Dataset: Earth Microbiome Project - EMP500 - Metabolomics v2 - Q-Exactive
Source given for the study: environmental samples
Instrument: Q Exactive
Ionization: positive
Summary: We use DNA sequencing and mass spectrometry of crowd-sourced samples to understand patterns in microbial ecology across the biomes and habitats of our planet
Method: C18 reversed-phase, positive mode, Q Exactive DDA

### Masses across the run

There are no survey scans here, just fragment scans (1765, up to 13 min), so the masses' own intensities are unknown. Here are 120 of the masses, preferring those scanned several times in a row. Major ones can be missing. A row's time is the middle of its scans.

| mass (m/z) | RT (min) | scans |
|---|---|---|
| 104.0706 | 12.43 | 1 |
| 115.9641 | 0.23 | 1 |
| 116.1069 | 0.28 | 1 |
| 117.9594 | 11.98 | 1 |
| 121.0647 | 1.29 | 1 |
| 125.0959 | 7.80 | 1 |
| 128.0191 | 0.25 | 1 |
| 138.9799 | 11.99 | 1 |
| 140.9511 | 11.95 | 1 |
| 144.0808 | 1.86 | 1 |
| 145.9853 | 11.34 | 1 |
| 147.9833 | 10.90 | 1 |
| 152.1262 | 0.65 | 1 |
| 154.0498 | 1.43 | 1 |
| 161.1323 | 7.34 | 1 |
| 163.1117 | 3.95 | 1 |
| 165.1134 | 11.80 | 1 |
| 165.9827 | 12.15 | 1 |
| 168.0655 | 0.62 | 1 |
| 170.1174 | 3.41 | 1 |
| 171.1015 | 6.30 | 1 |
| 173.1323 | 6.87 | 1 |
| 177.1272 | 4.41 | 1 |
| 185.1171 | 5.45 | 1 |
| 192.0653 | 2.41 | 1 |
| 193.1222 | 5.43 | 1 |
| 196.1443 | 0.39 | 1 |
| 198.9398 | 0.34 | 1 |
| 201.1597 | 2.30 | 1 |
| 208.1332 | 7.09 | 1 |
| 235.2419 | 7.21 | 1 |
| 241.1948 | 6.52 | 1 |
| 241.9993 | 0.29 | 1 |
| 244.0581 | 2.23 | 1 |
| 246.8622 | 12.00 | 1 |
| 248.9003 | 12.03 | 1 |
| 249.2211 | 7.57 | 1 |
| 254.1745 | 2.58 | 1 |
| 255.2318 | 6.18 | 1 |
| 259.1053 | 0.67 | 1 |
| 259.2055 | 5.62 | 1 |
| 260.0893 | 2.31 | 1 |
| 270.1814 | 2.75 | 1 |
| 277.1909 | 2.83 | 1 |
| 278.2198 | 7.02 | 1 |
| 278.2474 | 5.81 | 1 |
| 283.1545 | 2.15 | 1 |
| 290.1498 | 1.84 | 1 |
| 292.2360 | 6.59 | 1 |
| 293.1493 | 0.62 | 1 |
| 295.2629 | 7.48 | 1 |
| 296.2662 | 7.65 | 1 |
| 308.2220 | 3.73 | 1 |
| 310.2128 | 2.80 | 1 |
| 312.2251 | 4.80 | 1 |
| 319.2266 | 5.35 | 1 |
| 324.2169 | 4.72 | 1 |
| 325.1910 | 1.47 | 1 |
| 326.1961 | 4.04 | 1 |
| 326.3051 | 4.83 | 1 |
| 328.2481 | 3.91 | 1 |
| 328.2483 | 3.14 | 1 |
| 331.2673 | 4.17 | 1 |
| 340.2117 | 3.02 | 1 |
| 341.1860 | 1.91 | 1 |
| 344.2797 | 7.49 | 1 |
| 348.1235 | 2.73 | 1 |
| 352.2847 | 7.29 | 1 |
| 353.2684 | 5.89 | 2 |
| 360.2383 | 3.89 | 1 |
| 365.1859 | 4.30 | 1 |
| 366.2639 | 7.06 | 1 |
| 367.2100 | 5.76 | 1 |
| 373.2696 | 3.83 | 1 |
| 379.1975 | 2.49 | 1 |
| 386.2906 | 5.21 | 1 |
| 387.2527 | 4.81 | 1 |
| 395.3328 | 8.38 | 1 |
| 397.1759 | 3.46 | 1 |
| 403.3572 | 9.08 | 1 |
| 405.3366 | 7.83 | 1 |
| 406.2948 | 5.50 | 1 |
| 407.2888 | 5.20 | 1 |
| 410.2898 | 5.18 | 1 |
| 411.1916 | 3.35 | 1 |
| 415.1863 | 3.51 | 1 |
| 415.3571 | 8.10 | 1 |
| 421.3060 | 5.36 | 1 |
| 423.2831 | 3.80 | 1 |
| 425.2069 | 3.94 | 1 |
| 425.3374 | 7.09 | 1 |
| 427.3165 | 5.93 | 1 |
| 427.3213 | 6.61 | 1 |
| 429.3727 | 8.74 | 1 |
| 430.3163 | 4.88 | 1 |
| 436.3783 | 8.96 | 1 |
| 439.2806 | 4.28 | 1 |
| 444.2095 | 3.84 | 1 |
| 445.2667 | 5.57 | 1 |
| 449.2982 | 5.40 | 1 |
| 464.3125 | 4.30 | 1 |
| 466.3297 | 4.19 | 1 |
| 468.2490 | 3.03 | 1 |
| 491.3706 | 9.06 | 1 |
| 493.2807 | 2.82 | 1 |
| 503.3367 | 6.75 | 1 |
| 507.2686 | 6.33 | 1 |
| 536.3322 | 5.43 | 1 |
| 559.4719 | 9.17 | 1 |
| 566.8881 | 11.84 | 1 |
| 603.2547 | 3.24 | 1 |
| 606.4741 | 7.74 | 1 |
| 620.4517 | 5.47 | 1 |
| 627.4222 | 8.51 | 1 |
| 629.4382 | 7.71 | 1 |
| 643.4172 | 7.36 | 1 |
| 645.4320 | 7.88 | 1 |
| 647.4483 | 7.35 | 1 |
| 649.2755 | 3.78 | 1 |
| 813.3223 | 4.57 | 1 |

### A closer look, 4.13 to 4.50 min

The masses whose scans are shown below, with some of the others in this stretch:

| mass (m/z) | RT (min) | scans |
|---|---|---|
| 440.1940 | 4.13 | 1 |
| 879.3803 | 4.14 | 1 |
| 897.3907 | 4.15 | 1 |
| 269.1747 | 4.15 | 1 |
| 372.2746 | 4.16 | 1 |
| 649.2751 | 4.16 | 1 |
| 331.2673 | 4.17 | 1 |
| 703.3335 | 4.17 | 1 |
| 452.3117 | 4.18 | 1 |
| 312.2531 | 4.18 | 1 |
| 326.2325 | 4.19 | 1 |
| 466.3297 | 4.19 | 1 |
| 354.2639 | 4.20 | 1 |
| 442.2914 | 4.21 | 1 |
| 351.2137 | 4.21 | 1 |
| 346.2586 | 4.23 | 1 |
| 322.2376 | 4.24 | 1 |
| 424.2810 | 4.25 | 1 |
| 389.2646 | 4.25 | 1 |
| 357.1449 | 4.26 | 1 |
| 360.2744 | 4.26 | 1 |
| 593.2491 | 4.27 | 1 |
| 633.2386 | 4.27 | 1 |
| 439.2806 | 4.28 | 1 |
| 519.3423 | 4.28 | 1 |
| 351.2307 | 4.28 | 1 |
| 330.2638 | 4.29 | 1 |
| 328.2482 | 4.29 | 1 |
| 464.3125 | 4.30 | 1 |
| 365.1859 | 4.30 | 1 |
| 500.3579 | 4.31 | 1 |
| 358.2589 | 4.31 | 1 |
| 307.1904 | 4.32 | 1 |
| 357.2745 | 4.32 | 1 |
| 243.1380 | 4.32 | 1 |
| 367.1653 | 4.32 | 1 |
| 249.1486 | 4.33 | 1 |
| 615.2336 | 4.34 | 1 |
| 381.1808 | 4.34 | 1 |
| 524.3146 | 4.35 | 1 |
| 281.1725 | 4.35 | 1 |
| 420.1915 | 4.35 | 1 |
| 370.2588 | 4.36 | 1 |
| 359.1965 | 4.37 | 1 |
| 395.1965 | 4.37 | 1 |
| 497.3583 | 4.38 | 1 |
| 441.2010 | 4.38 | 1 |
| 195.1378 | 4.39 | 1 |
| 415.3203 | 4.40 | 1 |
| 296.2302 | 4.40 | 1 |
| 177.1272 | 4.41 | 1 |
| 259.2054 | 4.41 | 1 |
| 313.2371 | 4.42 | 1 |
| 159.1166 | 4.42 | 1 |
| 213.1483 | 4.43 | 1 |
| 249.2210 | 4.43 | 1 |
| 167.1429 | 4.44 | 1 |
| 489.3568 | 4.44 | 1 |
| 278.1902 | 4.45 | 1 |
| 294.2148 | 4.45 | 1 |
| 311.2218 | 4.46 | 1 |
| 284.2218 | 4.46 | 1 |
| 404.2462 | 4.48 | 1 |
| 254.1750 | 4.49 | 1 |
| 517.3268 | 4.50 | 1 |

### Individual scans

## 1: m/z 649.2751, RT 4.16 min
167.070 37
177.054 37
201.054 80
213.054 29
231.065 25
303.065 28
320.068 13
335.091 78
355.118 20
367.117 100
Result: Ion C35H41N2O10+, likely [M+H]+ of C35H40N2O10; structure open. Estimated probability 0.85.
Assigned peaks:
- 367.117: C21H19O6+
- 355.118: C20H19O6+
- 335.091: C20H15O5+
- 320.068: C19H12O5+•
- 303.065: C19H11O4+
- 231.065: C13H11O4+
- 213.054: C13H9O3+
- 201.054: C12H9O3+
- 177.054: C10H9O3+
- 167.070: C9H11O3+
Candidates for C35H40N2O10 [M+H]+, with the chance of each:
- COc1cc(C=CC(=O)NCCCCNC(=O)C=Cc2cc(OC)c3c(c2)C(CO)C(c2cc(OC)c(O)c(OC)c2)O3)ccc1O (in silico): 0.10
- other: 0.90

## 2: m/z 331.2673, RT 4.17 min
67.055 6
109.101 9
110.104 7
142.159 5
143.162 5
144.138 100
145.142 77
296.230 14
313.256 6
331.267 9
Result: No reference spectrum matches. No confident formula. Neutral losses: H2O + NH3 to 296.230. By mass alone: 109.101 C8H13+, 67.055 C5H7+.

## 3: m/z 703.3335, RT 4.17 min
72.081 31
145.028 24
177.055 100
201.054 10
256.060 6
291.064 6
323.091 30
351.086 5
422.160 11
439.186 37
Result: Ion C38H47N4O9+, likely [M+H]+ of C38H46N4O9; structure open. Estimated probability 0.94.
Assigned peaks:
- 439.186: C24H27N2O6+
- 422.160: C24H24NO6+
- 351.086: C20H15O6+
- 323.091: C19H15O5+
- 291.064: C18H11O4+
- 256.060: C14H10NO4+
- 201.054: C12H9O3+
- 177.055: C10H9O3+
- 145.028: C9H5O2+
- 72.081: C4H10N+

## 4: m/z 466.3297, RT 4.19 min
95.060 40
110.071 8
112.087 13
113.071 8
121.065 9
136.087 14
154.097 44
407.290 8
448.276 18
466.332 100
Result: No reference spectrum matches. No confident formula. By mass alone: 154.097 C7H12N3O+, 136.087 C7H10N3+, 121.065 C8H9O+, 113.071 C5H9N2O+, 112.087 C5H10N3+, 110.071 C5H8N3+, 95.060 C5H7N2+.

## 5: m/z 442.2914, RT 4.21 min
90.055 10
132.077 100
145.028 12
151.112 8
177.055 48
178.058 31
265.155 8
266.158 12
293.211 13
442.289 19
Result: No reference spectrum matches. No confident formula. By mass alone: 151.112 C10H15O+, 90.055 C3H8NO2+.

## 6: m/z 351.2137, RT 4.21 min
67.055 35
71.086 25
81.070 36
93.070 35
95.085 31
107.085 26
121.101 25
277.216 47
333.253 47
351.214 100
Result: Ion formula probably C18H32NaO5+. Another ion of the same compound would help confirm this. Estimated probability 0.87.
Assigned peaks:
- 351.214: C18H32NaO5+ precursor
- 277.216: C18H29O2+
- 107.085: C8H11+
- 95.085: C7H11+
- 93.070: C7H9+
- 81.070: C6H9+
- 71.086: C5H11+
- 67.055: C5H7+

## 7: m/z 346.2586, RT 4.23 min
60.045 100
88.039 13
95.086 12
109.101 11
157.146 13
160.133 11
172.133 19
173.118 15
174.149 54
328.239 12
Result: Ion C18H36NO5+, likely [M+H]+ of C18H35NO5; structure open. Estimated probability 0.84.
Assigned peaks:
- 174.149: C9H20NO2+
- 173.118: C9H17O3+
- 172.133: C9H18NO2+
- 160.133: C8H18NO2+
- 109.101: C8H13+
- 95.086: C7H11+
- 88.039: C3H6NO2+
- 60.045: C2H6NO+
Candidates for C18H35NO5 [M+H]+, with the chance of each:
- CCCCCCCCCCCCC(O)CC(=O)NC(CO)C(=O)O (in silico): 0.08
- other: 0.92

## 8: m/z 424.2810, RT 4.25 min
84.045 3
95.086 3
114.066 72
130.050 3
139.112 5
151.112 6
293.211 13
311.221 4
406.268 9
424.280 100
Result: Ion formula probably C22H38N3O5+. Estimated probability 0.55.
Assigned peaks:
- 424.280: C22H38N3O5+ precursor
- 311.221: C18H31O4+
- 293.211: C18H29O3+
- 151.112: C10H15O+
- 139.112: C9H15O+
- 130.050: C5H8NO3+
- 114.066: C4H8N3O+
- 95.086: C7H11+
- 84.045: C4H6NO+

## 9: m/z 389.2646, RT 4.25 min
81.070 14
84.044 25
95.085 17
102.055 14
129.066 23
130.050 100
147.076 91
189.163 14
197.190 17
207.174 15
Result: Ion C19H37N2O6+, likely [M+H]+ of C19H36N2O6; structure open. Estimated probability 0.96.
Assigned peaks:
- 207.174: C14H23O+
- 197.190: C13H25O+
- 189.163: C14H21+
- 147.076: C5H11N2O3+
- 130.050: C5H8NO3+
- 129.066: C5H9N2O2+
- 102.055: C4H8NO2+
- 95.085: C7H11+
- 84.044: C4H6NO+
- 81.070: C6H9+
Candidates for C19H36N2O6 [M+H]+, with the chance of each:
- NC(=O)CCC(NC(=O)CC(O)CCCCCCCCCCCO)C(=O)O (in silico): 0.06
- CC(O)CCCCCCCCCC(O)CC(=O)NC(CCC(N)=O)C(=O)O (in silico): 0.04
- NC(=O)CCC(NC(=O)CCCCCC(O)CCCCCCCO)C(=O)O (in silico): 0.03
- other: 0.87

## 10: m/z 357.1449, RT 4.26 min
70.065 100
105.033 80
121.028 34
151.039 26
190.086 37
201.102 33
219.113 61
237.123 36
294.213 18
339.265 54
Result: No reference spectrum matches. Ranked ion formulas (unconfirmed): C19H21N2O5+, score 0.19. By mass alone: 70.065 C4H8N+.

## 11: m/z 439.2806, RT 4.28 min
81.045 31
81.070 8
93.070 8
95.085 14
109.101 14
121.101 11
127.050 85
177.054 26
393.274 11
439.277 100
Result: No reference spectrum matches. Ranked ion formulas (unconfirmed): C23H39N2O6+, score 0.87. Top candidate: [M+H]+ of C23H38N2O6. Under C23H39N2O6+: fragment formulas: 393.274 C22H37N2O4+, 177.054 C10H9O3+, 127.050 C5H7N2O2+, 109.101 C8H13+, 95.085 C7H11+, 93.070 C7H9+, 81.070 C6H9+, 81.045 C4H5N2+. Neutral losses: CH2O2 to 393.274.

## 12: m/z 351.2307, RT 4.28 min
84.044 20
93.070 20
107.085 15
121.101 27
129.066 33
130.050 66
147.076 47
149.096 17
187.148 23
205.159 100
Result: Ion formula probably C24H31O2+. This scan alone may not settle the call. Estimated probability 0.72.
Assigned peaks:
- 205.159: C14H21O+
- 187.148: C14H19+
- 149.096: C10H13O+
- 107.085: C8H11+
- 93.070: C7H9+

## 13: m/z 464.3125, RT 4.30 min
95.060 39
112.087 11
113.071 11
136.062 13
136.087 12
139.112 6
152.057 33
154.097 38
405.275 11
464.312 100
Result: Ion formula probably C28H43NNaO3+. Another ion of the same compound would help confirm this.

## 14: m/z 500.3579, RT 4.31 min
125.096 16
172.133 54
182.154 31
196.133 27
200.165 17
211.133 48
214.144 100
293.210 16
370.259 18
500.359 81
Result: Ion formula probably C27H50NO7+. Estimated probability 0.74.
Assigned peaks:
- 500.359: C27H50NO7+ precursor
- 370.259: C20H36NO5+
- 293.210: C18H29O3+
- 214.144: C11H20NO3+
- 211.133: C12H19O3+
- 200.165: C11H22NO2+
- 196.133: C11H18NO2+
- 182.154: C11H20NO+
- 172.133: C9H18NO2+
- 125.096: C8H13O+

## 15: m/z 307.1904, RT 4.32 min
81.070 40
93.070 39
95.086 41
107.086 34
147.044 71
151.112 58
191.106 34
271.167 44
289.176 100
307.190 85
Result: Composition C18H27O4+; not identified further. Estimated probability 0.96.
Assigned peaks:
- 307.190: C18H27O4+ precursor
- 191.106: C12H15O2+
- 151.112: C10H15O+
- 147.044: C9H7O2+
- 107.086: C8H11+
- 95.086: C7H11+
- 93.070: C7H9+
- 81.070: C6H9+

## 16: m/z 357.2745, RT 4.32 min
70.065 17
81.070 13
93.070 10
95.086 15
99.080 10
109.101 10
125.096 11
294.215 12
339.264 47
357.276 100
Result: Ion formula probably C19H37N2O4+. Estimated probability 0.59.
Assigned peaks:
- 357.276: C19H37N2O4+ precursor
- 339.264: C19H35N2O3+ loss of H2O
- 125.096: C8H13O+
- 109.101: C8H13+
- 99.080: C6H11O+
- 95.086: C7H11+
- 93.070: C7H9+
- 81.070: C6H9+
- 70.065: C4H8N+

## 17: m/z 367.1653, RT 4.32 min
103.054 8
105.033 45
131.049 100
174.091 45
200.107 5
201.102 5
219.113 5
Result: Ion C21H23N2O4+, likely [M+H]+ of C21H22N2O4; structure open. Estimated probability 0.95.
Assigned peaks:
- 219.113: C12H15N2O2+
- 201.102: C12H13N2O+
- 200.107: C13H14NO+
- 174.091: C11H12NO+
- 131.049: C9H7O+
- 105.033: C7H5O+
- 103.054: C8H7+
Candidates, with the chance of each:
- O=C(C=Cc1ccccc1)NCCCC(NC(=O)c1ccccc1)C(=O)O as [M+H]+ (in silico): 0.14
- Cinmetacin, COc1ccc2c(c1)c(CC(=O)O)c(C)n2C(=O)C=Cc1ccccc1 as [M+NH4]+: 0.08
- O=C(C=Cc1ccccc1)NC(CCCNC(=O)c1ccccc1)C(=O)O as [M+H]+ (in silico): 0.04
- other: 0.74

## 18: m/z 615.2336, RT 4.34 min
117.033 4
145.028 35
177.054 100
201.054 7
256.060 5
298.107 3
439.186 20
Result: Ion C34H35N2O9+, likely [M+H]+ of C34H34N2O9; structure open. Estimated probability 0.70.
Assigned peaks:
- 439.186: C24H27N2O6+
- 256.060: C14H10NO4+
- 201.054: C12H9O3+
- 177.054: C10H9O3+
- 145.028: C9H5O2+

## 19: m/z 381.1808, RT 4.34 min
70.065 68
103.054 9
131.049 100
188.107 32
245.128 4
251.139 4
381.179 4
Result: Ion C22H25N2O4+, likely [M+H]+ of C22H24N2O4; structure open. Estimated probability 0.98.
Assigned peaks:
- 381.179: C22H25N2O4+ precursor
- 245.128: C14H17N2O2+
- 188.107: C12H14NO+
- 131.049: C9H7O+
- 103.054: C8H7+
- 70.065: C4H8N+
Candidates for C22H24N2O4 [M+H]+, with the chance of each:
- O=C(C=Cc1ccccc1)NCCCC(NC(=O)Cc1ccccc1)C(=O)O (in silico): 0.08
- O=C(C=Cc1ccccc1)NC(CCCNC(=O)Cc1ccccc1)C(=O)O (in silico): 0.05
- other: 0.87

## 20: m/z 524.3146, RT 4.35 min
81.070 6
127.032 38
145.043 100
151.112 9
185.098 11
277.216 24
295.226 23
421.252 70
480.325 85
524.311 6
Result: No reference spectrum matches. Ranked ion formulas (unconfirmed): C27H46N3O5S+, score 0.48. Neutral losses: CO2 to 480.325. By mass alone: 151.112 C10H15O+, 81.070 C6H9+.

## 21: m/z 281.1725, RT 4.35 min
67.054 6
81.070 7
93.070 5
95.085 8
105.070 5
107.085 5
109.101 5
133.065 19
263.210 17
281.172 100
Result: Ion formula probably C14H26NaO4+. The call may need more than this one scan. Estimated probability 0.58.
Assigned peaks:
- 281.172: C14H26NaO4+ precursor
- 133.065: C9H9O+
- 109.101: C8H13+
- 107.085: C8H11+
- 105.070: C8H9+
- 95.085: C7H11+
- 93.070: C7H9+
- 81.070: C6H9+
- 67.054: C5H7+

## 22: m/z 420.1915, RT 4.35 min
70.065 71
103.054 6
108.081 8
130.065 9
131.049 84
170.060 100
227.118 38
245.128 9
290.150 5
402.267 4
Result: Ion C24H26N3O4+, likely [M+H]+ of C24H25N3O4; structure open. Estimated probability 0.77.
Assigned peaks:
- 290.150: C15H20N3O3+
- 245.128: C14H17N2O2+
- 227.118: C14H15N2O+
- 170.060: C11H8NO+
- 131.049: C9H7O+
- 130.065: C9H8N+
- 108.081: C7H10N+
- 103.054: C8H7+
- 70.065: C4H8N+

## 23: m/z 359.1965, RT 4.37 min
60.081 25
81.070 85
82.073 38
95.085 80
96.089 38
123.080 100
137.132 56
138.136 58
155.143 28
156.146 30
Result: Ion formula probably C20H27N2O4+. Estimated probability 0.55.
Assigned peaks:
- 155.143: C10H19O+
- 137.132: C10H17+
- 123.080: C8H11O+
- 95.085: C7H11+
- 81.070: C6H9+
- 60.081: C3H10N+

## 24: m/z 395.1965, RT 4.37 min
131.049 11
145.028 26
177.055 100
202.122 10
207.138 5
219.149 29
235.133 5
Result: Ion C23H27N2O4+, likely [M+H]+ of C23H26N2O4; structure open. Estimated probability 0.99.
Assigned peaks:
- 235.133: C14H19O3+
- 219.149: C13H19N2O+
- 207.138: C13H19O2+
- 202.122: C13H16NO+
- 177.055: C10H9O3+
- 145.028: C9H5O2+
- 131.049: C9H7O+
Candidates for C23H26N2O4 [M+H]+, with the chance of each:
- COc1cc(C=CC(=O)N(CCCCN)C(=O)C=Cc2ccccc2)ccc1O (in silico): 0.09
- COc1cc(C=CC(O)=NCCCCNC(=O)C=Cc2ccccc2)ccc1O (in silico): 0.05
- other: 0.86

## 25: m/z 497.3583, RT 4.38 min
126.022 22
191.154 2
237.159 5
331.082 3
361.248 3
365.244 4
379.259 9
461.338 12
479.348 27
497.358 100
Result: Ion formula probably C27H49N2O6+. This scan alone may not settle the call. Estimated probability 0.75.
Assigned peaks:
- 497.358: C27H49N2O6+ precursor
- 479.348: C27H47N2O5+ loss of H2O
- 461.338: C27H45N2O4+ loss of 2 H2O
- 379.259: C21H35N2O4+
- 365.244: C20H33N2O4+
- 237.159: C13H21N2O2+
- 191.154: C12H19N2+

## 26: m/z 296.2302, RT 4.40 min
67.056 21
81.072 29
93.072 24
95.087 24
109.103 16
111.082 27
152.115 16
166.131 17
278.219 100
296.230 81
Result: Composition C18H31O3+; not identified further. The selected precursor is its M+1 isotope peak.

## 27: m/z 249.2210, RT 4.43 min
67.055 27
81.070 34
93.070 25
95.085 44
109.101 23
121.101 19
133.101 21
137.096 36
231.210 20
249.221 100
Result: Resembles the [M+H]+ spectrum of b-Caryophyllene oxide (C=C1CCC2OC2(C)CCC2C1CC2(C)C, m/z 221.1900); the precursor differs by +C2H4. 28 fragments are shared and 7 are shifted. So [M+H]+ of C17H28O. The scaffold is a hypothesis.
Assigned peaks:
- 249.221: C17H29O+ precursor
- 231.210: C17H27+ loss of H2O
- 137.096: C9H13O+
- 109.101: C8H13+
- 95.085: C7H11+
- 93.070: C7H9+
- 81.070: C6H9+
- 67.055: C5H7+

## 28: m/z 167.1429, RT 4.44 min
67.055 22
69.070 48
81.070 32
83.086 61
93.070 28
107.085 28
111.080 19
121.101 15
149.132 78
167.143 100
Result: Level 3: related to the [M+H-2H2O]+ ion of 12-Hydroxy lauric acid, O=C(O)CCCCCCCCCCCO, with -CH2 (-14.0157 Da). (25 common, 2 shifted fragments) Ion formula C11H19O+.
Assigned peaks:
- 167.143: C11H19O+ precursor
- 149.132: C11H17+ loss of H2O
- 111.080: C7H11O+ loss of C4H8
- 107.085: C8H11+ loss of C3H8O
- 93.070: C7H9+ loss of C4H10O
- 83.086: C6H11+ loss of C5H8O
- 81.070: C6H9+ loss of C5H10O
- 69.070: C5H9+ loss of C6H10O
- 67.055: C5H7+

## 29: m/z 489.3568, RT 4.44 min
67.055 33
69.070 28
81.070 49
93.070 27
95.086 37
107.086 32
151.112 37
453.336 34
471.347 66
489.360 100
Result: Composition C30H49O5+; not identified further. Estimated probability 0.99.
Assigned peaks:
- 489.360: C30H49O5+ precursor
- 471.347: C30H47O4+ loss of H2O
- 453.336: C30H45O3+ loss of 2 H2O
- 151.112: C10H15O+
- 107.086: C8H11+
- 95.086: C7H11+
- 93.070: C7H9+
- 81.070: C6H9+
- 69.070: C5H9+
- 67.055: C5H7+

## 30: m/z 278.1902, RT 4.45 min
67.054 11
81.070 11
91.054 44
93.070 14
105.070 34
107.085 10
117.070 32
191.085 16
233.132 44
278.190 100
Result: Tentative: Amitriptyline (C20H23N, [M+H]+), CN(C)CCC=C1c2ccccc2CCc2ccccc21, or a close isomer.
Assigned peaks:
- 278.190: C20H24N+ precursor
- 233.132: C18H17+ loss of C2H7N
- 191.085: C15H11+ loss of C5H13N
- 117.070: C9H9+
- 105.070: C8H9+
- 91.054: C7H7+

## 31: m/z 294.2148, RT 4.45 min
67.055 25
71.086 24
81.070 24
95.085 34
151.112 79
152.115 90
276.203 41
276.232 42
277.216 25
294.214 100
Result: Composition C18H29O3+; not identified further. The selected precursor is its M+1 isotope peak. Estimated probability 0.93.

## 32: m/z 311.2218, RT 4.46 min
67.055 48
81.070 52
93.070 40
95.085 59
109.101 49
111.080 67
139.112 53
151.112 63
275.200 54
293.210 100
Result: Composition C18H31O4+; not identified further. Estimated probability 1.00.
Assigned peaks:
- 293.210: C18H29O3+ loss of H2O
- 275.200: C18H27O2+ loss of 2 H2O
- 151.112: C10H15O+
- 139.112: C9H15O+
- 111.080: C7H11O+
- 109.101: C8H13+
- 95.085: C7H11+
- 93.070: C7H9+
- 81.070: C6H9+
- 67.055: C5H7+

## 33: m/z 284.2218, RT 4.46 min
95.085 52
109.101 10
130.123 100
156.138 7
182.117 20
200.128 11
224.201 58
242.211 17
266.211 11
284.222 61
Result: Composition C16H30NO3+; not identified further. Estimated probability 1.00.
Assigned peaks:
- 284.222: C16H30NO3+ precursor
- 266.211: C16H28NO2+ loss of H2O
- 242.211: C14H28NO2+ loss of C2H2O
- 224.201: C14H26NO+ loss of C2H4O2
- 200.128: C10H18NO3+ loss of C6H12
- 182.117: C10H16NO2+
- 156.138: C9H18NO+
- 130.123: C7H16NO+
- 109.101: C8H13+
- 95.085: C7H11+

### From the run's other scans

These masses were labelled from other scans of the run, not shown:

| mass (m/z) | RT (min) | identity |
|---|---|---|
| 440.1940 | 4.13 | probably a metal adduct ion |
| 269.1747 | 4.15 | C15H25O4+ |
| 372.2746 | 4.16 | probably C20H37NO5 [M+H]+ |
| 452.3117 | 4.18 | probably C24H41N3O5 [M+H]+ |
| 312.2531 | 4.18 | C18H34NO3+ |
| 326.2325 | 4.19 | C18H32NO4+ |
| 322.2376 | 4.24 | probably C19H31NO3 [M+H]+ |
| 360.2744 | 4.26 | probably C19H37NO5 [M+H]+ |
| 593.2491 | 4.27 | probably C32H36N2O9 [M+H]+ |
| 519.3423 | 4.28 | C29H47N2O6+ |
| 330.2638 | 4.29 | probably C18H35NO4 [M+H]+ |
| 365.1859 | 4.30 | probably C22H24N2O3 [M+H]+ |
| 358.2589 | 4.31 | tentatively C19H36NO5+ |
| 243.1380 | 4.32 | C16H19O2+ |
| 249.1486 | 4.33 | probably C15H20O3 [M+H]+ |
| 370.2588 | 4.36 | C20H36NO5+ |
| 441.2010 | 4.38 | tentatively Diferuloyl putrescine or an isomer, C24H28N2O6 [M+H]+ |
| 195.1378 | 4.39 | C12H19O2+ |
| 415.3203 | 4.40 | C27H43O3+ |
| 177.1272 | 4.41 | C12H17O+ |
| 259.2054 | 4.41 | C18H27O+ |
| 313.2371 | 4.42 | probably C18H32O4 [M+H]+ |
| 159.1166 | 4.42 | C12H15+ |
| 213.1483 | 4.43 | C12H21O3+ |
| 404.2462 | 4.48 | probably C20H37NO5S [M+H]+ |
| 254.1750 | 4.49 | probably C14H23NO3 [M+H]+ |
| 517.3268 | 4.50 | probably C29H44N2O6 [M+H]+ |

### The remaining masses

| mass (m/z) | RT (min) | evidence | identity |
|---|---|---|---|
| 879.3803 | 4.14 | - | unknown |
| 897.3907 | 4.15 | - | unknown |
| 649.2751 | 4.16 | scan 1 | probably C35H40N2O10 [M+H]+ |
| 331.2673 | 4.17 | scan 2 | unknown |
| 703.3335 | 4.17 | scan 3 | probably C38H46N4O9 [M+H]+ |
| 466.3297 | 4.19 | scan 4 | unknown |
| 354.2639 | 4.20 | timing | probably [M+H-H2O]+ of the molecule that gives 372.2746 (C20H37NO5) |
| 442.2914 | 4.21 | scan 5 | unknown |
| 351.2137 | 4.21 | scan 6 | tentatively C18H32NaO5+ |
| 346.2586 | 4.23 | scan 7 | probably C18H35NO5 [M+H]+ |
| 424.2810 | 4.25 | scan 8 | tentatively C22H38N3O5+ |
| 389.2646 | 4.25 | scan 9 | probably C19H36N2O6 [M+H]+ |
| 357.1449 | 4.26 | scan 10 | unknown |
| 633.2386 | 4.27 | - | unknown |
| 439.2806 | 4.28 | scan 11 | unknown |
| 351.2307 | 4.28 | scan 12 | tentatively C24H31O2+ |
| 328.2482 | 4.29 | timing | probably [M+H-H2O]+ of the molecule that gives 346.2586 (C18H35NO5) |
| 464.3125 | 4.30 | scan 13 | tentatively C28H43NNaO3+ |
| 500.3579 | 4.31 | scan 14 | tentatively C27H50NO7+ |
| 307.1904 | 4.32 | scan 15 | C18H27O4+ |
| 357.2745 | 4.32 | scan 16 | tentatively C19H37N2O4+ |
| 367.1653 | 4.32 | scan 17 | probably C21H22N2O4 [M+H]+ |
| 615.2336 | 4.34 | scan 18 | probably C34H34N2O9 [M+H]+ |
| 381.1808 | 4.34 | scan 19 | probably C22H24N2O4 [M+H]+ |
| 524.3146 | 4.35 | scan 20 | unknown |
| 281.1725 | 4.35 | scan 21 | tentatively C14H26NaO4+ |
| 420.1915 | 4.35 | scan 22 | probably C24H25N3O4 [M+H]+ |
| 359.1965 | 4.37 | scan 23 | tentatively C20H27N2O4+ |
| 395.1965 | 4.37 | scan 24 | probably C23H26N2O4 [M+H]+ |
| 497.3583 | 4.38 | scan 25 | tentatively C27H49N2O6+ |
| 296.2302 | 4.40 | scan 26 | perhaps an isotope peak of C18H31O3+ |
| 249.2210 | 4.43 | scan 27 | probably C17H28O [M+H]+ |
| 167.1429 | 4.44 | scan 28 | C11H19O+ |
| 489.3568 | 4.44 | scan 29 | C30H49O5+ |
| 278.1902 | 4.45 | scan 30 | tentatively Amitriptyline or an isomer, C20H23N [M+H]+ |
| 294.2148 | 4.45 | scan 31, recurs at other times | perhaps an isotope peak of C18H29O3+ (perhaps background, or a peak's tail) |
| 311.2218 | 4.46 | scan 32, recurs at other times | C18H31O4+ (perhaps background, or a peak's tail) |
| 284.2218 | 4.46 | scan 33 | C16H30NO3+ |

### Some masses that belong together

- At 4.16 min, 2 masses probably come from one molecule, C20H37NO5: 372.2746 [M+H]+ and 354.2639 [M+H-H2O]+.
- At 4.23 min, 2 masses probably come from one molecule, C18H35NO5: 346.2586 [M+H]+ and 328.2482 [M+H-H2O]+.